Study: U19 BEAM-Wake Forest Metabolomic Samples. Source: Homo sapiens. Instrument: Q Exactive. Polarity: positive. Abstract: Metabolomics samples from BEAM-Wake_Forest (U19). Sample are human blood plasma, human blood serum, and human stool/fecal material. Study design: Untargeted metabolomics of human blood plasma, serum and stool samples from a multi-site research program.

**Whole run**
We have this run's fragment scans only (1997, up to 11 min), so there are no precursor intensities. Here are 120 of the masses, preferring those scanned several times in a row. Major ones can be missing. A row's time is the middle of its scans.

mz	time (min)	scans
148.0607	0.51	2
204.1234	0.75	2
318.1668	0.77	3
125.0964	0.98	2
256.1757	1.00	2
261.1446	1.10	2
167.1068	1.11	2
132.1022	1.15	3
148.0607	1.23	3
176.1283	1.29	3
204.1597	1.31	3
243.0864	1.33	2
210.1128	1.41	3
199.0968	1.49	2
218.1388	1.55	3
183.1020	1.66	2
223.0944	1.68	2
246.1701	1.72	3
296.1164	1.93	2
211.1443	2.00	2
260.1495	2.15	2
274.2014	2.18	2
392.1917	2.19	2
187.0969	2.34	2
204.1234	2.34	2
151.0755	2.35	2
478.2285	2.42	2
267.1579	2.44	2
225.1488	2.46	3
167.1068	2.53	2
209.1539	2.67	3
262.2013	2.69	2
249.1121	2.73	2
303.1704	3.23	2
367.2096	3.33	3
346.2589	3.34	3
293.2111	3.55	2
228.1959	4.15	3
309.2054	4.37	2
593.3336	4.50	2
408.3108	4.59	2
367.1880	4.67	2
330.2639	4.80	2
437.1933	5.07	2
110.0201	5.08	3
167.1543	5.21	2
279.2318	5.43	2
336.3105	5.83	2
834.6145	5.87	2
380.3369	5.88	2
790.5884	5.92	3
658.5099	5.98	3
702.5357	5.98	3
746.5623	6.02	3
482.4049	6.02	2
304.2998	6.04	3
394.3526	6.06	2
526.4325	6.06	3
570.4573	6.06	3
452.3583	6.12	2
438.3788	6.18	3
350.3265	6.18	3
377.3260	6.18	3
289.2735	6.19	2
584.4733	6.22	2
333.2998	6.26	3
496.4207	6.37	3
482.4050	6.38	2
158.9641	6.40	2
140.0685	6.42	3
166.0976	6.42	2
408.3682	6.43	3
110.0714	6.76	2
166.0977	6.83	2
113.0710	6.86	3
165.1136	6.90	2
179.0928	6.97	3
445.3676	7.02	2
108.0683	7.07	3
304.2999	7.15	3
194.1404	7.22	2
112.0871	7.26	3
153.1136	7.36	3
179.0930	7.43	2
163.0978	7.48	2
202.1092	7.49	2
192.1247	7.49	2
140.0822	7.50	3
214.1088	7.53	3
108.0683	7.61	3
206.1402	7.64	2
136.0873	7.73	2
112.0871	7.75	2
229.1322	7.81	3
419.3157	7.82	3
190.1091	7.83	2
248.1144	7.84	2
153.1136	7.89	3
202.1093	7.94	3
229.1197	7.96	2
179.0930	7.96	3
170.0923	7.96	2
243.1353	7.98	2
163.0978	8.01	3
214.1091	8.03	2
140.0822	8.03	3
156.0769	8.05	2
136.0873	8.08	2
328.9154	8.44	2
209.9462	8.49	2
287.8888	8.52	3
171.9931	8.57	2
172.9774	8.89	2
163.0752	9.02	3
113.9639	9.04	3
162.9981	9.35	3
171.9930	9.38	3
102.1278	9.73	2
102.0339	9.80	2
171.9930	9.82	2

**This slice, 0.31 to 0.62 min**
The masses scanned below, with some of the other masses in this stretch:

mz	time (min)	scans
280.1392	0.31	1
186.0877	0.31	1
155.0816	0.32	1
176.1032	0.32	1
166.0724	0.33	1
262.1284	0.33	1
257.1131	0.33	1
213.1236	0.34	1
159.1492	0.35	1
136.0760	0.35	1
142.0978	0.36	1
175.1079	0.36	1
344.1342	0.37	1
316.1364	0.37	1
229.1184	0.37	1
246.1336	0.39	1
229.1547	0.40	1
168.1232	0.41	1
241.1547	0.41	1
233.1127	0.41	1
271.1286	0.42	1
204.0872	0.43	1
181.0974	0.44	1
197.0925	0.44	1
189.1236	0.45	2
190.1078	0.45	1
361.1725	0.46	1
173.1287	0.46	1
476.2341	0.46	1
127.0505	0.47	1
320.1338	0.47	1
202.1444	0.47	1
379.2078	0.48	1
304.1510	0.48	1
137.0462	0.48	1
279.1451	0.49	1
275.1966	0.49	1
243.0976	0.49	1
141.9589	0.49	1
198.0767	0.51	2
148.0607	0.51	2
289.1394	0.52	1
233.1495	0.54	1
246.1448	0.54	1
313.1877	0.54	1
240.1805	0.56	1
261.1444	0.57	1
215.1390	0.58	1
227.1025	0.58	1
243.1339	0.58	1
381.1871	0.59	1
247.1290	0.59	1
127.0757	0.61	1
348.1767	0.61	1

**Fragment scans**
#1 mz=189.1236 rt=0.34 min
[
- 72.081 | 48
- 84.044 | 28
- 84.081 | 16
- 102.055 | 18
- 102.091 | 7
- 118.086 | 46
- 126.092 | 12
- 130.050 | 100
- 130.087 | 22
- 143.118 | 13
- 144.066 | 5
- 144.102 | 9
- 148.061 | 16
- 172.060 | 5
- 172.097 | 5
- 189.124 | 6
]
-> Ion C8H17N2O3+, likely [M+H]+ of C8H16N2O3; structure open.
Fragment ions: 189.124 precursor; 172.097 C8H14NO3+ (loss of NH3); 144.102 C7H14NO2+ (loss of CH3NO); 144.066 C6H10NO3+ (loss of C2H7N); 143.118 C7H15N2O+ (loss of CH2O2); 130.087 C6H12NO2+ (loss of C2H5NO); 130.050 C5H8NO3+ (loss of C3H9N); 126.092 C7H12NO+ (loss of CH5NO2); 118.086 C5H12NO2+ (loss of C3H5NO); 102.091 C5H12NO+ (loss of C3H5NO2); 102.055 C4H8NO2+ (loss of C4H9NO); 84.081 C5H10N+ (loss of C3H7NO3); 84.044 C4H6NO+ (loss of C4H11NO2); 72.081 C4H10N+ (loss of C4H7NO3)

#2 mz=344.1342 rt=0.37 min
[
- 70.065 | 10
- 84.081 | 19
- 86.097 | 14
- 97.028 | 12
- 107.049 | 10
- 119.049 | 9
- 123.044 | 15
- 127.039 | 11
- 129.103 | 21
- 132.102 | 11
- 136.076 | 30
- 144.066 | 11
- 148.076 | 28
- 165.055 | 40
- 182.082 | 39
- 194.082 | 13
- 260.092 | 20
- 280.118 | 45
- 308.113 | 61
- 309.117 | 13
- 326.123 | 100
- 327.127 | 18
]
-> Ion C15H22NO8+, likely [M+H]+ of C15H21NO8; structure open. Likely class: Carboxylic acids and derivatives.
Structure candidates for C15H21NO8 [M+H]+, most likely first: N-(1-deoxy-fructopyranos-1-yl)-tyrosine betaine, O=C(O)C(Cc1ccc(O)cc1)NCC1(O)OCC(O)C(O)C1O: 0.18; N-Fructosyl tyrosine, O=C(O)C(Cc1ccc(O)cc1)NCC1(O)OC(CO)C(O)C1O: 0.17; O=C(O)C(Cc1ccc(O)cc1)NCC(=O)C(O)C(O)C(O)CO: 0.03; none of these: 0.62
Fragment ions: 326.123 C15H20NO7+ (loss of H2O); 308.113 C15H18NO6+ (loss of 2 H2O); 280.118 C14H18NO5+ (loss of CH2O2 + H2O); 260.092 C14H14NO4+; 194.082 C10H12NO3+ (loss of C5H10O5); 182.082 C9H12NO3+ (loss of C6H10O5); 165.055 C9H9O3+ (loss of C6H13NO5); 148.076 C9H10NO+ (loss of C6H12O7); 144.066 C6H10NO3+; 136.076 C8H10NO+; 132.102 C6H14NO2+; 127.039 C6H7O3+; 123.044 C7H7O2+; 119.049 C8H7O+; 107.049 C7H7O+; 97.028 C5H5O2+; 86.097 C5H12N+; 84.081 C5H10N+; 70.065 C4H8N+

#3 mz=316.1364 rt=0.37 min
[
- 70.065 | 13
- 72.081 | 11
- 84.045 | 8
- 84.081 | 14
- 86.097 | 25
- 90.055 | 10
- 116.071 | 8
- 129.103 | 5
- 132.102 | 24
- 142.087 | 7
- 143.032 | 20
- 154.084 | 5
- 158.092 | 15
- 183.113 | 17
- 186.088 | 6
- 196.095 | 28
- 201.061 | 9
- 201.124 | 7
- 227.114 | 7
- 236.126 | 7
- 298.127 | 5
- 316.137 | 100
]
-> Ion C12H23NNaO7+, likely [M+Na]+ of C12H23NO7; structure open. Likely class: Carboxylic acids and derivatives. A better scan would help confirm this.
Structure candidates for C12H23NO7 [M+Na]+, most likely first: CC(C)CC(NC(C=O)C(O)C(O)C(O)CO)C(=O)O: 0.08; CCC(C)C(NC(C=O)C(O)C(O)C(O)CO)C(=O)O (in silico): 0.07; none of these: 0.85
Fragment ions: 316.137 precursor; 298.127 C12H21NNaO6+ (loss of H2O); 236.126 C11H19NNaO3+ (loss of CH4O4); 196.095 C8H15NNaO3+ (loss of C4H8O4); 154.084 C6H13NNaO2+ (loss of C6H10O5); 143.032 C4H8NaO4+ (loss of C8H15NO3); 142.087 C7H12NO2+ (loss of C5H11NaO5); 132.102 C6H14NO2+ (loss of C6H9NaO5); 116.071 C5H10NO2+; 90.055 C3H8NO2+; 86.097 C5H12N+; 84.081 C5H10N+; 84.045 C4H6NO+; 72.081 C4H10N+; 70.065 C4H8N+

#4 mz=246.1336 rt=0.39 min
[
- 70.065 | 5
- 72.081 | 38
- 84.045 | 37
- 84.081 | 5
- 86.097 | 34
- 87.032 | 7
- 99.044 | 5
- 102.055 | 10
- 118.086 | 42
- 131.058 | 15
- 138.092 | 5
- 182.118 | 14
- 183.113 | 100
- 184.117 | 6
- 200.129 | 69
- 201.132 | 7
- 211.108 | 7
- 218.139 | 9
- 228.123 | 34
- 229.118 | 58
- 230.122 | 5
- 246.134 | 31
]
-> Ion formula C11H20NO5+; adduct and structure open.
Fragment ions: 246.134 precursor; 228.123 C11H18NO4+ (loss of H2O); 218.139 C10H20NO4+ (loss of CO); 200.129 C10H18NO3+ (loss of CH2O2); 182.118 C10H16NO2+ (loss of CH2O2 + H2O); 138.092 C8H12NO+ (loss of C3H8O4); 118.086 C5H12NO2+ (loss of C6H8O3); 102.055 C4H8NO2+ (loss of C7H12O3); 99.044 C5H7O2+ (loss of C6H13NO3); 86.097 C5H12N+ (loss of C6H8O5); 84.081 C5H10N+ (loss of C6H10O5); 84.045 C4H6NO+ (loss of C7H14O4); 72.081 C4H10N+ (loss of C7H10O5); 70.065 C4H8N+ (loss of C7H12O5)

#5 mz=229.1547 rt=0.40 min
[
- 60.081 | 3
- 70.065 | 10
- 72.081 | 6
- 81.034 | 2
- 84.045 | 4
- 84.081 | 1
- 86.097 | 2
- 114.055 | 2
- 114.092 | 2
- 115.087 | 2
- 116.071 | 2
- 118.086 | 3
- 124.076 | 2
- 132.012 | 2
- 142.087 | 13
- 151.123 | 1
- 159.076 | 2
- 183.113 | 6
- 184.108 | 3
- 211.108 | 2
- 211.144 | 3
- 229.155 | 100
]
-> Ion formula C11H21N2O3+; adduct and structure open. A better scan would help confirm this.
Fragment ions: 229.155 precursor; 211.144 C11H19N2O2+ (loss of H2O); 183.113 C9H15N2O2+ (loss of C2H6O); 159.076 C6H11N2O3+ (loss of C5H10); 151.123 C9H15N2+ (loss of C2H6O3); 142.087 C7H12NO2+ (loss of C4H9NO); 124.076 C7H10NO+ (loss of C4H11NO2); 118.086 C5H12NO2+ (loss of C6H9NO); 116.071 C5H10NO2+ (loss of C6H11NO); 115.087 C5H11N2O+ (loss of C6H10O2); 114.092 C6H12NO+ (loss of C5H9NO2); 114.055 C5H8NO2+ (loss of C6H13NO); 86.097 C5H12N+ (loss of C6H9NO3); 84.081 C5H10N+ (loss of C6H11NO3); 84.045 C4H6NO+ (loss of C7H15NO2); 81.034 C5H5O+ (loss of C6H16N2O2); 72.081 C4H10N+ (loss of C7H11NO3); 70.065 C4H8N+ (loss of C7H13NO3); 60.081 C3H10N+ (loss of C8H11NO3)

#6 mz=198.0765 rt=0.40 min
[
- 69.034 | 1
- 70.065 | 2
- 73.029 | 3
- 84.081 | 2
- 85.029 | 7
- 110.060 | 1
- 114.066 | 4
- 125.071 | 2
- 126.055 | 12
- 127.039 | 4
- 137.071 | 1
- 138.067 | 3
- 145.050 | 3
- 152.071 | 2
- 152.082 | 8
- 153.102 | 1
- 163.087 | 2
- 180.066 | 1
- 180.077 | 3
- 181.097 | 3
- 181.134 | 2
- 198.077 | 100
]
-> Mass differences fit H2O to 180.066, CH2O2 to 152.071. By mass alone: 152.082 C7H10N3O+, 152.071 C8H10NO2+, 145.050 C6H9O4+, 138.067 C6H8N3O+, 137.071 C7H9N2O+, 127.039 C6H7O3+, 126.055 C6H8NO2+, 125.071 C6H9N2O+, 110.060 C6H8NO+, 85.029 C4H5O2+, 84.081 C5H10N+, 73.029 C3H5O2+, 70.065 C4H8N+, 69.034 C4H5O+.

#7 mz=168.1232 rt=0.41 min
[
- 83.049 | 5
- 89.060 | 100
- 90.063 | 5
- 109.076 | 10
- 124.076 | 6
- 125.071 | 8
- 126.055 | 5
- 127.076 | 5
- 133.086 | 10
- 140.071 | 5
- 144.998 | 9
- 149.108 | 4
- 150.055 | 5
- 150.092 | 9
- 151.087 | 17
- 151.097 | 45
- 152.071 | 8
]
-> Tentatively Triethylene glycol, OCCOCCOCCO (C6H14O4, [M+NH4]+).
Structure candidates for C6H14O4 [M+NH4]+, most likely first: Triethylene glycol, OCCOCCOCCO: 0.70; none of these: 0.30
Fragment ions: 151.097 C6H15O4+ (loss of NH3); 133.086 C6H13O3+ (loss of H2O + NH3); 89.060 C4H9O2+; 83.049 C5H7O+

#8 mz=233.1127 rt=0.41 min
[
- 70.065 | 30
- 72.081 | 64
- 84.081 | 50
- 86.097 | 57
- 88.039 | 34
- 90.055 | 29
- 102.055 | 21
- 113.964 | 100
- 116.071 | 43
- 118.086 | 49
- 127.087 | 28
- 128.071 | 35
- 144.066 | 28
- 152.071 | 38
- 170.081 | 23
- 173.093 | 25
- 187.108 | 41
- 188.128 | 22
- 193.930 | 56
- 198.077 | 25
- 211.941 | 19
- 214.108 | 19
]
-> Ion formula probably C9H17N2O5+. Likely class: Carboxylic acids and derivatives.
Fragment ions: 198.077 C9H12NO4+ (loss of H2O + NH3); 187.108 C8H15N2O3+ (loss of CH2O2); 173.093 C7H13N2O3+ (loss of C2H4O2); 170.081 C8H12NO3+ (loss of CH5NO2); 152.071 C8H10NO2+; 144.066 C6H10NO3+ (loss of C3H7NO2); 128.071 C6H10NO2+ (loss of C3H7NO3); 127.087 C6H11N2O+ (loss of C3H6O4); 118.086 C5H12NO2+ (loss of C4H5NO3); 116.071 C5H10NO2+ (loss of C4H7NO3); 102.055 C4H8NO2+ (loss of C5H9NO3); 90.055 C3H8NO2+ (loss of C6H9NO3); 88.039 C3H6NO2+ (loss of C6H11NO3); 86.097 C5H12N+ (loss of C4H5NO5); 84.081 C5H10N+ (loss of C4H7NO5); 72.081 C4H10N+ (loss of C5H7NO5); 70.065 C4H8N+ (loss of C5H9NO5)

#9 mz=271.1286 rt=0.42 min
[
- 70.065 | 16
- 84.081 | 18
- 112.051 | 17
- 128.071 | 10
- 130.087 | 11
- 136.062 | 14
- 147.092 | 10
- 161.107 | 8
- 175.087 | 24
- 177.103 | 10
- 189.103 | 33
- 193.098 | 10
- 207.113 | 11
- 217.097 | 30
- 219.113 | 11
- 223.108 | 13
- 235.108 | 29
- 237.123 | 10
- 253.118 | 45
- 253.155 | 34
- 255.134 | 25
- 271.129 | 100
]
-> Ion C12H19N2O5+, likely [M+H]+ of C12H18N2O5; structure open.
Structure candidates for C12H18N2O5 [M+H]+, most likely first: OCC(O)C=Cc1cnc(CC(O)C(O)CO)cn1: 0.11; none of these: 0.89
Fragment ions: 271.129 precursor; 253.118 C12H17N2O4+ (loss of H2O); 235.108 C12H15N2O3+ (loss of 2 H2O); 223.108 C11H15N2O3+ (loss of CH4O2); 217.097 C12H13N2O2+ (loss of 3 H2O); 207.113 C11H15N2O2+ (loss of CH2O2 + H2O); 193.098 C10H13N2O2+ (loss of C2H6O3); 189.103 C11H13N2O+; 177.103 C10H13N2O+ (loss of C2H6O4); 175.087 C10H11N2O+; 161.107 C10H13N2+ (loss of C2H6O5); 147.092 C9H11N2+ (loss of C3H8O5); 130.087 C6H12NO2+ (loss of C6H7NO3); 128.071 C6H10NO2+ (loss of C6H9NO3); 84.081 C5H10N+ (loss of C7H9NO5); 70.065 C4H8N+

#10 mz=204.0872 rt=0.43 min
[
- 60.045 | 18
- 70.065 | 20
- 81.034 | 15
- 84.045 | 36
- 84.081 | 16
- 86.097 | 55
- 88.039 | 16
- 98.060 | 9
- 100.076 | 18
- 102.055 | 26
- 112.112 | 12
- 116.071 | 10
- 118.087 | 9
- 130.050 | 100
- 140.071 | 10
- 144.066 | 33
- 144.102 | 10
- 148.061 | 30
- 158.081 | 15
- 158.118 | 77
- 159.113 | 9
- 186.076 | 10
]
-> Tentatively 2-(propanoylamino)pentanedioic acid, CCC(=O)NC(CCC(=O)O)C(=O)O or a related isomer (C8H13NO5, [M+H]+). Likely class: Carboxylic acids and derivatives.
Structure candidates for C8H13NO5 [M+H]+, most likely first: 2-(propanoylamino)pentanedioic acid, CCC(=O)NC(CCC(=O)O)C(=O)O: 0.41; none of these: 0.59
Fragment ions: 186.076 C8H12NO4+ (loss of H2O); 158.081 C7H12NO3+ (loss of CH2O2); 148.061 C5H10NO4+ (loss of C3H4O); 144.066 C6H10NO3+ (loss of C2H4O2); 140.071 C7H10NO2+ (loss of CH2O2 + H2O); 130.050 C5H8NO3+ (loss of C3H6O2); 118.087 C5H12NO2+ (loss of C3H2O3); 116.071 C5H10NO2+ (loss of C3H4O3); 102.055 C4H8NO2+ (loss of C4H6O3); 100.076 C5H10NO+ (loss of C3H4O4); 98.060 C5H8NO+ (loss of C3H6O4); 88.039 C3H6NO2+ (loss of C5H8O3); 86.097 C5H12N+ (loss of C3H2O5); 84.081 C5H10N+ (loss of C3H4O5); 84.045 C4H6NO+ (loss of C4H8O4); 81.034 C5H5O+ (loss of C3H9NO4); 70.065 C4H8N+ (loss of C4H6O5); 60.045 C2H6NO+ (loss of C6H8O4)

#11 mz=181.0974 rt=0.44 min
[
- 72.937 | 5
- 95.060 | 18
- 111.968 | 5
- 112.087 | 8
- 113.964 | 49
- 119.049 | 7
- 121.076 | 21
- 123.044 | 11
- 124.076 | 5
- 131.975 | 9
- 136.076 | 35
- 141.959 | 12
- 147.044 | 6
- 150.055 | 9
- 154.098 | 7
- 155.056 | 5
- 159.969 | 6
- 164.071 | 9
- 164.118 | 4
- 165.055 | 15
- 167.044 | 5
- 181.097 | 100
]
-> Ion formula probably C9H13N2O2+.

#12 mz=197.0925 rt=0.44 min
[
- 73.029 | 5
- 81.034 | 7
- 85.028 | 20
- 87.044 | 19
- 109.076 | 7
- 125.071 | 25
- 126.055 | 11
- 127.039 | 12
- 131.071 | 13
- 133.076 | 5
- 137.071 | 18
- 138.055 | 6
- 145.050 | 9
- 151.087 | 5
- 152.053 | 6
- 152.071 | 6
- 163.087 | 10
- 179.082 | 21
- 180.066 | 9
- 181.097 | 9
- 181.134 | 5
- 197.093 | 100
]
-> Level 4: C9H12N2O3 | [M+H]+.
Fragment ions: 197.093 precursor; 180.066 C9H10NO3+ (loss of NH3); 179.082 C9H11N2O2+ (loss of H2O); 152.071 C8H10NO2+ (loss of CH3NO); 151.087 C8H11N2O+ (loss of CH2O2); 138.055 C7H8NO2+ (loss of C2H5NO); 137.071 C7H9N2O+ (loss of C2H4O2); 133.076 C8H9N2+ (loss of CH2O2 + H2O); 131.071 C6H11O3+ (loss of C3H2N2); 127.039 C6H7O3+ (loss of C3H6N2); 126.055 C6H8NO2+ (loss of C3H5NO); 125.071 C6H9N2O+ (loss of C3H4O2); 109.076 C6H9N2+ (loss of C3H4O3); 87.044 C4H7O2+ (loss of C5H6N2O); 85.028 C4H5O2+ (loss of C5H8N2O); 81.034 C5H5O+ (loss of C4H8N2O2); 73.029 C3H5O2+ (loss of C6H8N2O)

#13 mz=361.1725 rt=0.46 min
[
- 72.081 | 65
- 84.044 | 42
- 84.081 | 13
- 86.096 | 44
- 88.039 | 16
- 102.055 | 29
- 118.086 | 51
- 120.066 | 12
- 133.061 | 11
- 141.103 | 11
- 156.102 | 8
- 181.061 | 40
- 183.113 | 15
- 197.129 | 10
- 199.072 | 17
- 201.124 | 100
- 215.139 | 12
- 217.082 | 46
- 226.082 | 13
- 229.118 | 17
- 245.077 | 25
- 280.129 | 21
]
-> Ion C14H25N4O7+, likely [M+H]+ of C14H24N4O7; structure open.
Structure candidates for C14H24N4O7 [M+H]+, most likely first: Glu-Val-Asn, CC(C)C(NC(=O)C(N)CCC(=O)O)C(=O)NC(CC(N)=O)C(=O)O: 0.09; Glu-Asn-Val, CC(C)C(NC(=O)C(CC(N)=O)NC(=O)C(N)CCC(=O)O)C(=O)O: 0.03; none of these: 0.88
Fragment ions: 280.129 C13H18N3O4+; 245.077 C9H13N2O6+ (loss of C5H12N2O); 229.118 C10H17N2O4+ (loss of C4H8N2O3); 226.082 C9H12N3O4+ (loss of C5H13NO3); 217.082 C8H13N2O5+ (loss of C6H12N2O2); 215.139 C10H19N2O3+ (loss of C4H6N2O4); 201.124 C9H17N2O3+ (loss of C5H8N2O4); 199.072 C8H11N2O4+ (loss of C6H14N2O3); 197.129 C10H17N2O2+ (loss of C4H8N2O5); 183.113 C9H15N2O2+ (loss of C5H10N2O5); 181.061 C8H9N2O3+ (loss of C6H16N2O4); 156.102 C8H14NO2+; 141.103 C7H13N2O+; 133.061 C4H9N2O3+; 120.066 C4H10NO3+; 118.086 C5H12NO2+; 102.055 C4H8NO2+; 88.039 C3H6NO2+; 86.096 C5H12N+; 84.081 C5H10N+; 84.044 C4H6NO+; 72.081 C4H10N+

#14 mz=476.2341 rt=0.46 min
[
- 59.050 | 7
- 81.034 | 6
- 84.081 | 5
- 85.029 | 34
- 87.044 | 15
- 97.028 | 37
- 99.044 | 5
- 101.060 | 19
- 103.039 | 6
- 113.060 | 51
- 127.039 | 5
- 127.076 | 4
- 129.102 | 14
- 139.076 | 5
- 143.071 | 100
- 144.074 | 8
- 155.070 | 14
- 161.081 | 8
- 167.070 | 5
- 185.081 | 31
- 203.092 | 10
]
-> Ion C18H38NO13+, likely [M+NH4]+ of C18H34O13; structure open.
Fragment ions: 203.092 C9H15O5+; 185.081 C9H13O4+; 167.070 C9H11O3+; 161.081 C7H13O4+; 155.070 C8H11O3+; 143.071 C7H11O3+; 139.076 C8H11O2+; 127.076 C7H11O2+; 127.039 C6H7O3+; 113.060 C6H9O2+; 103.039 C4H7O3+; 101.060 C5H9O2+; 99.044 C5H7O2+; 97.028 C5H5O2+; 87.044 C4H7O2+; 85.029 C4H5O2+; 81.034 C5H5O+; 59.050 C3H7O+

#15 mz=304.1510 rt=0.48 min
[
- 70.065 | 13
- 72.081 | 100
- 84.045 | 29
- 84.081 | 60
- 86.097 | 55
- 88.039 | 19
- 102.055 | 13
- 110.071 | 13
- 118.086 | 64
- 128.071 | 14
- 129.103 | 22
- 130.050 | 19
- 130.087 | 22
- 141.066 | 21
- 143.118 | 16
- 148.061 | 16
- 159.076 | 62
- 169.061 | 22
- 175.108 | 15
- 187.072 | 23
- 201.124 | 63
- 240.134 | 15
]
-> Ion C12H22N3O6+, likely [M+H]+ of C12H21N3O6; structure open.
Fragment ions: 240.134 C11H18N3O3+ (loss of CH2O2 + H2O); 201.124 C9H17N2O3+ (loss of C3H5NO3); 187.072 C7H11N2O4+ (loss of C5H11NO2); 175.108 C7H15N2O3+ (loss of C5H7NO3); 169.061 C7H9N2O3+ (loss of C5H13NO3); 159.076 C6H11N2O3+ (loss of C6H11NO3); 148.061 C5H10NO4+ (loss of C7H12N2O2); 143.118 C7H15N2O+ (loss of C5H7NO5); 141.066 C6H9N2O2+ (loss of C6H13NO4); 130.087 C6H12NO2+ (loss of C6H10N2O4); 130.050 C5H8NO3+ (loss of C7H14N2O3); 129.103 C6H13N2O+ (loss of C6H9NO5); 128.071 C6H10NO2+ (loss of C6H12N2O4); 118.086 C5H12NO2+ (loss of C7H10N2O4); 110.071 C5H8N3+ (loss of C7H14O6); 102.055 C4H8NO2+; 88.039 C3H6NO2+; 86.097 C5H12N+; 84.081 C5H10N+; 84.045 C4H6NO+; 72.081 C4H10N+; 70.065 C4H8N+

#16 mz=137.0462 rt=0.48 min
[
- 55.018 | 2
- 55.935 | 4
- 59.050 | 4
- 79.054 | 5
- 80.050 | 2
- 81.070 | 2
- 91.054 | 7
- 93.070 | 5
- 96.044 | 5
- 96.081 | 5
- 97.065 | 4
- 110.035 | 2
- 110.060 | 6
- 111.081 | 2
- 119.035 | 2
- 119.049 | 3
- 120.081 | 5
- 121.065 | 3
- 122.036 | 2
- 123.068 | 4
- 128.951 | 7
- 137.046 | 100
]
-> Ion formula probably C5H5N4O+. A better scan would help confirm this.

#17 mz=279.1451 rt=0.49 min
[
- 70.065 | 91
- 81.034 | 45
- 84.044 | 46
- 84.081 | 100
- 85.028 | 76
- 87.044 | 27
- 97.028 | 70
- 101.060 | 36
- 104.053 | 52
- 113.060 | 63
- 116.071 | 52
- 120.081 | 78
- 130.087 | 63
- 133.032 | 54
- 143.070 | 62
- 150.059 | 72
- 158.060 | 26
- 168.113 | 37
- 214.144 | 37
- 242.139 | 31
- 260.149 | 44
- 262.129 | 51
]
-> Ion formula probably C13H19N4O3+. Another ion of the same compound would help confirm this.
Fragment ions: 168.113 C8H14N3O+ (loss of C5H5NO2); 158.060 C10H8NO+ (loss of C3H11N3O2); 143.070 C7H11O3+ (loss of C6H8N4); 130.087 C6H12NO2+ (loss of C7H7N3O); 120.081 C8H10N+ (loss of C5H9N3O3); 116.071 C5H10NO2+ (loss of C8H9N3O); 113.060 C6H9O2+ (loss of C7H10N4O); 101.060 C5H9O2+ (loss of C8H10N4O); 97.028 C5H5O2+ (loss of C8H14N4O); 87.044 C4H7O2+ (loss of C9H12N4O); 85.028 C4H5O2+ (loss of C9H14N4O); 84.081 C5H10N+ (loss of C8H9N3O3); 84.044 C4H6NO+ (loss of C9H13N3O2); 81.034 C5H5O+ (loss of C8H14N4O2); 70.065 C4H8N+

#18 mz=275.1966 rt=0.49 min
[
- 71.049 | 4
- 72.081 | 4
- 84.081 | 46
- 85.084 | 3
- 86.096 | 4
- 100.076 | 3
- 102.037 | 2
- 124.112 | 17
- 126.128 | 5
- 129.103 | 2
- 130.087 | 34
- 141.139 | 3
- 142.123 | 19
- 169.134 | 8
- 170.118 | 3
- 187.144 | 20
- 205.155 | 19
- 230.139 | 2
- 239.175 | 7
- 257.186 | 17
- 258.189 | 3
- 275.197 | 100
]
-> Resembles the [M+H]+ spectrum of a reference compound (CC(=O)NC(CCCCNC(C)CO)C(=O)O, m/z 247.1652); the precursor differs by +C2H4. Formula C13H26N2O4, [M+H]+. The link is tentative.
Fragment ions: 275.197 precursor; 257.186 C13H25N2O3+ (loss of H2O); 239.175 C13H23N2O2+ (loss of 2 H2O); 205.155 C9H21N2O3+ (loss of C4H6O); 187.144 C9H19N2O2+ (loss of C4H8O2); 170.118 C9H16NO2+ (loss of C4H11NO2); 169.134 C9H17N2O+ (loss of C4H10O3); 142.123 C8H16NO+ (loss of C5H11NO3); 141.139 C8H17N2+ (loss of C5H10O4); 130.087 C6H12NO2+ (loss of C7H15NO2); 129.103 C6H13N2O+ (loss of C7H14O3); 126.128 C8H16N+ (loss of C5H11NO4); 124.112 C8H14N+ (loss of C5H13NO4); 86.096 C5H12N+ (loss of C8H15NO4); 84.081 C5H10N+ (loss of C8H17NO4)

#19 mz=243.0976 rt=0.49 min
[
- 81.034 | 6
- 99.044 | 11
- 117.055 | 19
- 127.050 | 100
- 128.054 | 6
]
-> Thymidine, C10H14N2O5, [M+H]+, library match (level 2). SMILES Cc1cn(C2CC(O)C(CO)O2)c(=O)[nH]c1=O.
Fragment ions: 127.050 C5H7N2O2+ from *n1cc(C)c(=O)[nH]c1=O; 117.055 C5H9O3+ from *C1CC(O)C(CO)O1; 99.044 C5H7O2+ (loss of C5H8N2O3); 81.034 C5H5O+ (loss of C5H10N2O4)

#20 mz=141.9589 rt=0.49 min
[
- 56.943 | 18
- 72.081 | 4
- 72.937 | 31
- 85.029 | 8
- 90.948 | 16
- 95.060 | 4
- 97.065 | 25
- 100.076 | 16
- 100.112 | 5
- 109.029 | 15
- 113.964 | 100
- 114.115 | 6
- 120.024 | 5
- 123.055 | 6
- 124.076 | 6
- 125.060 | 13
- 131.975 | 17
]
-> Reads as inorganic or metal-containing ion.

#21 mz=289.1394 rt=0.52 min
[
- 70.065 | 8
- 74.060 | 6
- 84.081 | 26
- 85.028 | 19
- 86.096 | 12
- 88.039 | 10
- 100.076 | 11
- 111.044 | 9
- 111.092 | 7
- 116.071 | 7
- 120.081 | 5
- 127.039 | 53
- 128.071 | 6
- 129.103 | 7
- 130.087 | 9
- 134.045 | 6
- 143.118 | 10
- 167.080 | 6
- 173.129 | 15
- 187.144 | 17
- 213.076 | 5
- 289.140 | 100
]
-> Ion formula probably C12H21N2O6+.
Fragment ions: 289.140 precursor; 213.076 C10H13O5+ (loss of C2H8N2O); 187.144 C9H19N2O2+ (loss of C3H2O4); 173.129 C8H17N2O2+ (loss of C4H4O4); 143.118 C7H15N2O+ (loss of C5H6O5); 134.045 C4H8NO4+ (loss of C8H13NO2); 130.087 C6H12NO2+ (loss of C6H9NO4); 129.103 C6H13N2O+ (loss of C6H8O5); 128.071 C6H10NO2+ (loss of C6H11NO4); 127.039 C6H7O3+ (loss of C6H14N2O3); 120.081 C8H10N+ (loss of C4H11NO6); 116.071 C5H10NO2+ (loss of C7H11NO4); 111.092 C6H11N2+ (loss of C6H10O6); 111.044 C6H7O2+ (loss of C6H14N2O4); 100.076 C5H10NO+ (loss of C7H11NO5); 88.039 C3H6NO2+; 86.096 C5H12N+; 85.028 C4H5O2+; 84.081 C5H10N+; 74.060 C3H8NO+; 70.065 C4H8N+

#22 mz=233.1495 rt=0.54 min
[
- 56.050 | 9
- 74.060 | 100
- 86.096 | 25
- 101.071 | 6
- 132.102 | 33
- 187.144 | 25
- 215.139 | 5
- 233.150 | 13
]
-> Ion C10H21N2O4+, likely [M+H]+ of C10H20N2O4; structure open. Likely class: Carboxylic acids and derivatives.
Fragment ions: 233.150 precursor; 215.139 C10H19N2O3+ (loss of H2O); 187.144 C9H19N2O2+ (loss of CH2O2); 132.102 C6H14NO2+ (loss of C4H7NO2); 101.071 C4H9N2O+ (loss of C6H12O3); 86.096 C5H12N+ (loss of C5H9NO4); 74.060 C3H8NO+ (loss of C7H13NO3); 56.050 C3H6N+ (loss of C7H15NO4)

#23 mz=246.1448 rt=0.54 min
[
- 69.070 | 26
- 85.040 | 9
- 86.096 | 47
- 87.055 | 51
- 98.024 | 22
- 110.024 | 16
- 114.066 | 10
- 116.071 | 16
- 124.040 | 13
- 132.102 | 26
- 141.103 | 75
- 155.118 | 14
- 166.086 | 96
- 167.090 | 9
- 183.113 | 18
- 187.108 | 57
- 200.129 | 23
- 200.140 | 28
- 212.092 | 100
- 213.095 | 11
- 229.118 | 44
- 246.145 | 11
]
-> Ion C10H20N3O4+, likely [M+H]+ of C10H19N3O4; structure open.
Structure candidates for C10H19N3O4 [M+H]+, most likely first: Asparaginyl-Isoleucine, CCC(C)C(NC(=O)C(N)CC(N)=O)C(=O)O: 0.18; Asn-Leu, CC(C)CC(NC(=O)C(N)CC(N)=O)C(=O)O: 0.04; none of these: 0.78
Fragment ions: 246.145 precursor; 229.118 C10H17N2O4+ (loss of NH3); 200.140 C9H18N3O2+ (loss of CH2O2); 187.108 C8H15N2O3+ (loss of C2H5NO); 183.113 C9H15N2O2+ (loss of CH5NO2); 166.086 C9H12NO2+; 155.118 C8H15N2O+ (loss of C2H5NO3); 141.103 C7H13N2O+ (loss of C3H7NO3); 132.102 C6H14NO2+ (loss of C4H6N2O2); 124.040 C6H6NO2+; 116.071 C5H10NO2+ (loss of C5H10N2O2); 114.066 C4H8N3O+ (loss of C6H12O3); 110.024 C5H4NO2+; 98.024 C4H4NO2+ (loss of C6H16N2O2); 87.055 C3H7N2O+ (loss of C7H13NO3); 86.096 C5H12N+ (loss of C5H8N2O4); 85.040 C3H5N2O+ (loss of C7H15NO3); 69.070 C5H9+ (loss of C5H11N3O4)

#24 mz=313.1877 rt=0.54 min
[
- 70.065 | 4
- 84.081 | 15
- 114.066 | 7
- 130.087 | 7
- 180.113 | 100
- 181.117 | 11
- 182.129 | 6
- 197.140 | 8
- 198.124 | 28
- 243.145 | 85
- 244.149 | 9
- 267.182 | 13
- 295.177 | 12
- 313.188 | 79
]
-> Ion C14H25N4O4+, likely [M+H]+ of C14H24N4O4; structure open. Likely class: Carboxylic acids and derivatives.
Fragment ions: 313.188 precursor; 295.177 C14H23N4O3+ (loss of H2O); 267.182 C13H23N4O2+ (loss of CH2O2); 243.145 C10H19N4O3+ (loss of C4H6O); 198.124 C9H16N3O2+ (loss of C5H9NO2); 197.140 C9H17N4O+ (loss of C5H8O3); 182.129 C9H16N3O+ (loss of C5H9NO3); 180.113 C9H14N3O+ (loss of C5H11NO3); 130.087 C6H12NO2+ (loss of C8H13N3O2); 114.066 C4H8N3O+ (loss of C10H17NO3); 84.081 C5H10N+; 70.065 C4H8N+

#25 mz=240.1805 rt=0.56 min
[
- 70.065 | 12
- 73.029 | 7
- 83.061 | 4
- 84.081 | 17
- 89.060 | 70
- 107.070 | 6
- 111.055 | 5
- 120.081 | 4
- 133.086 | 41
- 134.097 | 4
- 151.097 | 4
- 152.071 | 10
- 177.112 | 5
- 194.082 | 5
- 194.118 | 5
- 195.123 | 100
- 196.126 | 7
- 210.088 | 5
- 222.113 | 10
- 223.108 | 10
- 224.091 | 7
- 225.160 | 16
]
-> Ion C10H26NO5+, likely [M+NH4]+ of C10H22O5; structure open.
Structure candidates for C10H22O5 [M+NH4]+, most likely first: 3,6,9,12-Tetraoxatetradecan-1-ol, CCOCCOCCOCCOCCO: 0.32; none of these: 0.68
Fragment ions: 195.123 C8H19O5+ (loss of C2H7N); 177.112 C8H17O4+; 151.097 C6H15O4+ (loss of C4H11NO); 107.070 C4H11O3+ (loss of C6H15NO2); 89.060 C4H9O2+; 73.029 C3H5O2+

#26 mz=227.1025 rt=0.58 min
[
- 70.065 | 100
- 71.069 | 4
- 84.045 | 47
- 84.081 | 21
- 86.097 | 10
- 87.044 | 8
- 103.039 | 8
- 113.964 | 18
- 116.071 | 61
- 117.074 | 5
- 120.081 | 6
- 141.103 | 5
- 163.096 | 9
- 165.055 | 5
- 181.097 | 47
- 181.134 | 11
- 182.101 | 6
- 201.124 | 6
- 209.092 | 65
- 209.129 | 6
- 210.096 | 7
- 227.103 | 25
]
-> Likely Cyclo(Pro-Glu), O=C(O)CCC1NC(=O)C2CCCN2C1=O or a close isomer (C10H14N2O4, [M+H]+). Likely class: Carboxylic acids and derivatives.
Fragment ions: 227.103 precursor; 209.092 C10H13N2O3+ (loss of H2O); 181.097 C9H13N2O2+ (loss of CH2O2); 165.055 C9H9O3+ (loss of CH6N2O); 141.103 C7H13N2O+ (loss of C3H2O3); 120.081 C8H10N+ (loss of C2H5NO4); 116.071 C5H10NO2+ (loss of C5H5NO2); 103.039 C4H7O3+ (loss of C6H8N2O); 87.044 C4H7O2+ (loss of C6H8N2O2); 86.097 C5H12N+ (loss of C5H3NO4); 84.081 C5H10N+ (loss of C5H5NO4); 84.045 C4H6NO+ (loss of C6H9NO3); 70.065 C4H8N+ (loss of C6H7NO4)

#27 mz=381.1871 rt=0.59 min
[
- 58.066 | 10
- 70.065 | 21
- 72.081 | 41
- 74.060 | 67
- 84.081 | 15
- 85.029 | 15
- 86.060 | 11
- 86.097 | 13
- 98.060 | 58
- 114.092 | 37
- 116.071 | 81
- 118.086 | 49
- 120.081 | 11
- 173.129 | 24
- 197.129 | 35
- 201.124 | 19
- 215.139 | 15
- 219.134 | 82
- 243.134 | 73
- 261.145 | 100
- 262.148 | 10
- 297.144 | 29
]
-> Ion C15H29N2O9+, likely [M+H]+ of C15H28N2O9; structure open.
Fragment ions: 297.144 C14H21N2O5+; 261.145 C11H21N2O5+ (loss of C4H8O4); 243.134 C11H19N2O4+ (loss of C4H10O5); 219.134 C9H19N2O4+ (loss of C6H10O5); 215.139 C10H19N2O3+ (loss of C5H10O6); 201.124 C9H17N2O3+ (loss of C6H12O6); 197.129 C10H17N2O2+ (loss of C5H12O7); 173.129 C8H17N2O2+; 120.081 C8H10N+; 118.086 C5H12NO2+; 116.071 C5H10NO2+; 114.092 C6H12NO+; 98.060 C5H8NO+; 86.097 C5H12N+; 86.060 C4H8NO+; 85.029 C4H5O2+; 84.081 C5H10N+; 74.060 C3H8NO+; 72.081 C4H10N+; 70.065 C4H8N+; 58.066 C3H8N+

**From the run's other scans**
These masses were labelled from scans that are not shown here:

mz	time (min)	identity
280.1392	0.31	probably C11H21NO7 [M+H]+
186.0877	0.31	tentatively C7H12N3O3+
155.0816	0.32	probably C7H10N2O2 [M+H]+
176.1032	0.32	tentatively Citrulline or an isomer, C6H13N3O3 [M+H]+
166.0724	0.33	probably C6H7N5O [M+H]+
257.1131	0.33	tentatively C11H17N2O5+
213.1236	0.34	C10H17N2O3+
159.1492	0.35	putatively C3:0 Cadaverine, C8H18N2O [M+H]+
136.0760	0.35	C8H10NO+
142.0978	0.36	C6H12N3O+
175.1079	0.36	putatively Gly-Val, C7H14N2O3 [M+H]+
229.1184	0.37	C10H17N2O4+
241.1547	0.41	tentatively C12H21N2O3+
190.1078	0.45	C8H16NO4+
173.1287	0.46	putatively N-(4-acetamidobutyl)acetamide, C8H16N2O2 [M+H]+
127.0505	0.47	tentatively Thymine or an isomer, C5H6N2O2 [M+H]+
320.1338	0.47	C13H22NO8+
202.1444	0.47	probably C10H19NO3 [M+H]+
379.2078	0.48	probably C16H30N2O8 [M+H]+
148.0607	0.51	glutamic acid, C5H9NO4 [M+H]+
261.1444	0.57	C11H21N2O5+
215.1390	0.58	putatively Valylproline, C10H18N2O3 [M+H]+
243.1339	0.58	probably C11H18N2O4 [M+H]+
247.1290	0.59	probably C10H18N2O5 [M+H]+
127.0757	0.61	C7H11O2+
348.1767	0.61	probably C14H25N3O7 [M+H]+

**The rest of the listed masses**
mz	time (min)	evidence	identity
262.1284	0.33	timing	probably [M+H-H2O]+ of the molecule that gives 280.1392 (C11H21NO7)
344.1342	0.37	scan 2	probably C15H21NO8 [M+H]+
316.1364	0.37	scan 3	probably C12H23NO7 [M+Na]+
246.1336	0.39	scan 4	C11H20NO5+
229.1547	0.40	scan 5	probably C11H21N2O3+
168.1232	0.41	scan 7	tentatively Triethylene glycol, C6H14O4 [M+NH4]+, usually a lab contaminant
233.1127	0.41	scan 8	tentatively C9H17N2O5+
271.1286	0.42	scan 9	probably C12H18N2O5 [M+H]+
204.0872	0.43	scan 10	tentatively 2-(propanoylamino)pentanedioic acid or an isomer, C8H13NO5 [M+H]+
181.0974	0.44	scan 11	tentatively C9H13N2O2+
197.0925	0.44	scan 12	probably C9H12N2O3 [M+H]+
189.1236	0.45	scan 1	probably C8H16N2O3 [M+H]+
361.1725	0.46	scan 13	probably C14H24N4O7 [M+H]+
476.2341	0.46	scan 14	probably C18H34O13 [M+NH4]+
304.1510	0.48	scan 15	probably C12H21N3O6 [M+H]+
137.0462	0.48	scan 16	tentatively C5H5N4O+
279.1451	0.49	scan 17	tentatively C13H19N4O3+
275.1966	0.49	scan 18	probably C13H26N2O4 [M+H]+
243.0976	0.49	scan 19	putatively Thymidine, C10H14N2O5 [M+H]+
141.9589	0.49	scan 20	probably an inorganic or metal-containing ion
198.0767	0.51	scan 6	unlabelled
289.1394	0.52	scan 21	tentatively C12H21N2O6+
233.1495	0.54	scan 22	probably C10H20N2O4 [M+H]+
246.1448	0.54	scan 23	probably C10H19N3O4 [M+H]+
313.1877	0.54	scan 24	probably C14H24N4O4 [M+H]+
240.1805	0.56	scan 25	probably C10H22O5 [M+NH4]+
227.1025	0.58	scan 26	likely Cyclo(Pro-Glu) or an isomer, C10H14N2O4 [M+H]+
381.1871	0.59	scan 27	probably C15H28N2O9 [M+H]+

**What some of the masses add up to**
- At 0.31 min, 2 masses probably come from one molecule, C11H21NO7: 280.1392 [M+H]+ and 262.1284 [M+H-H2O]+.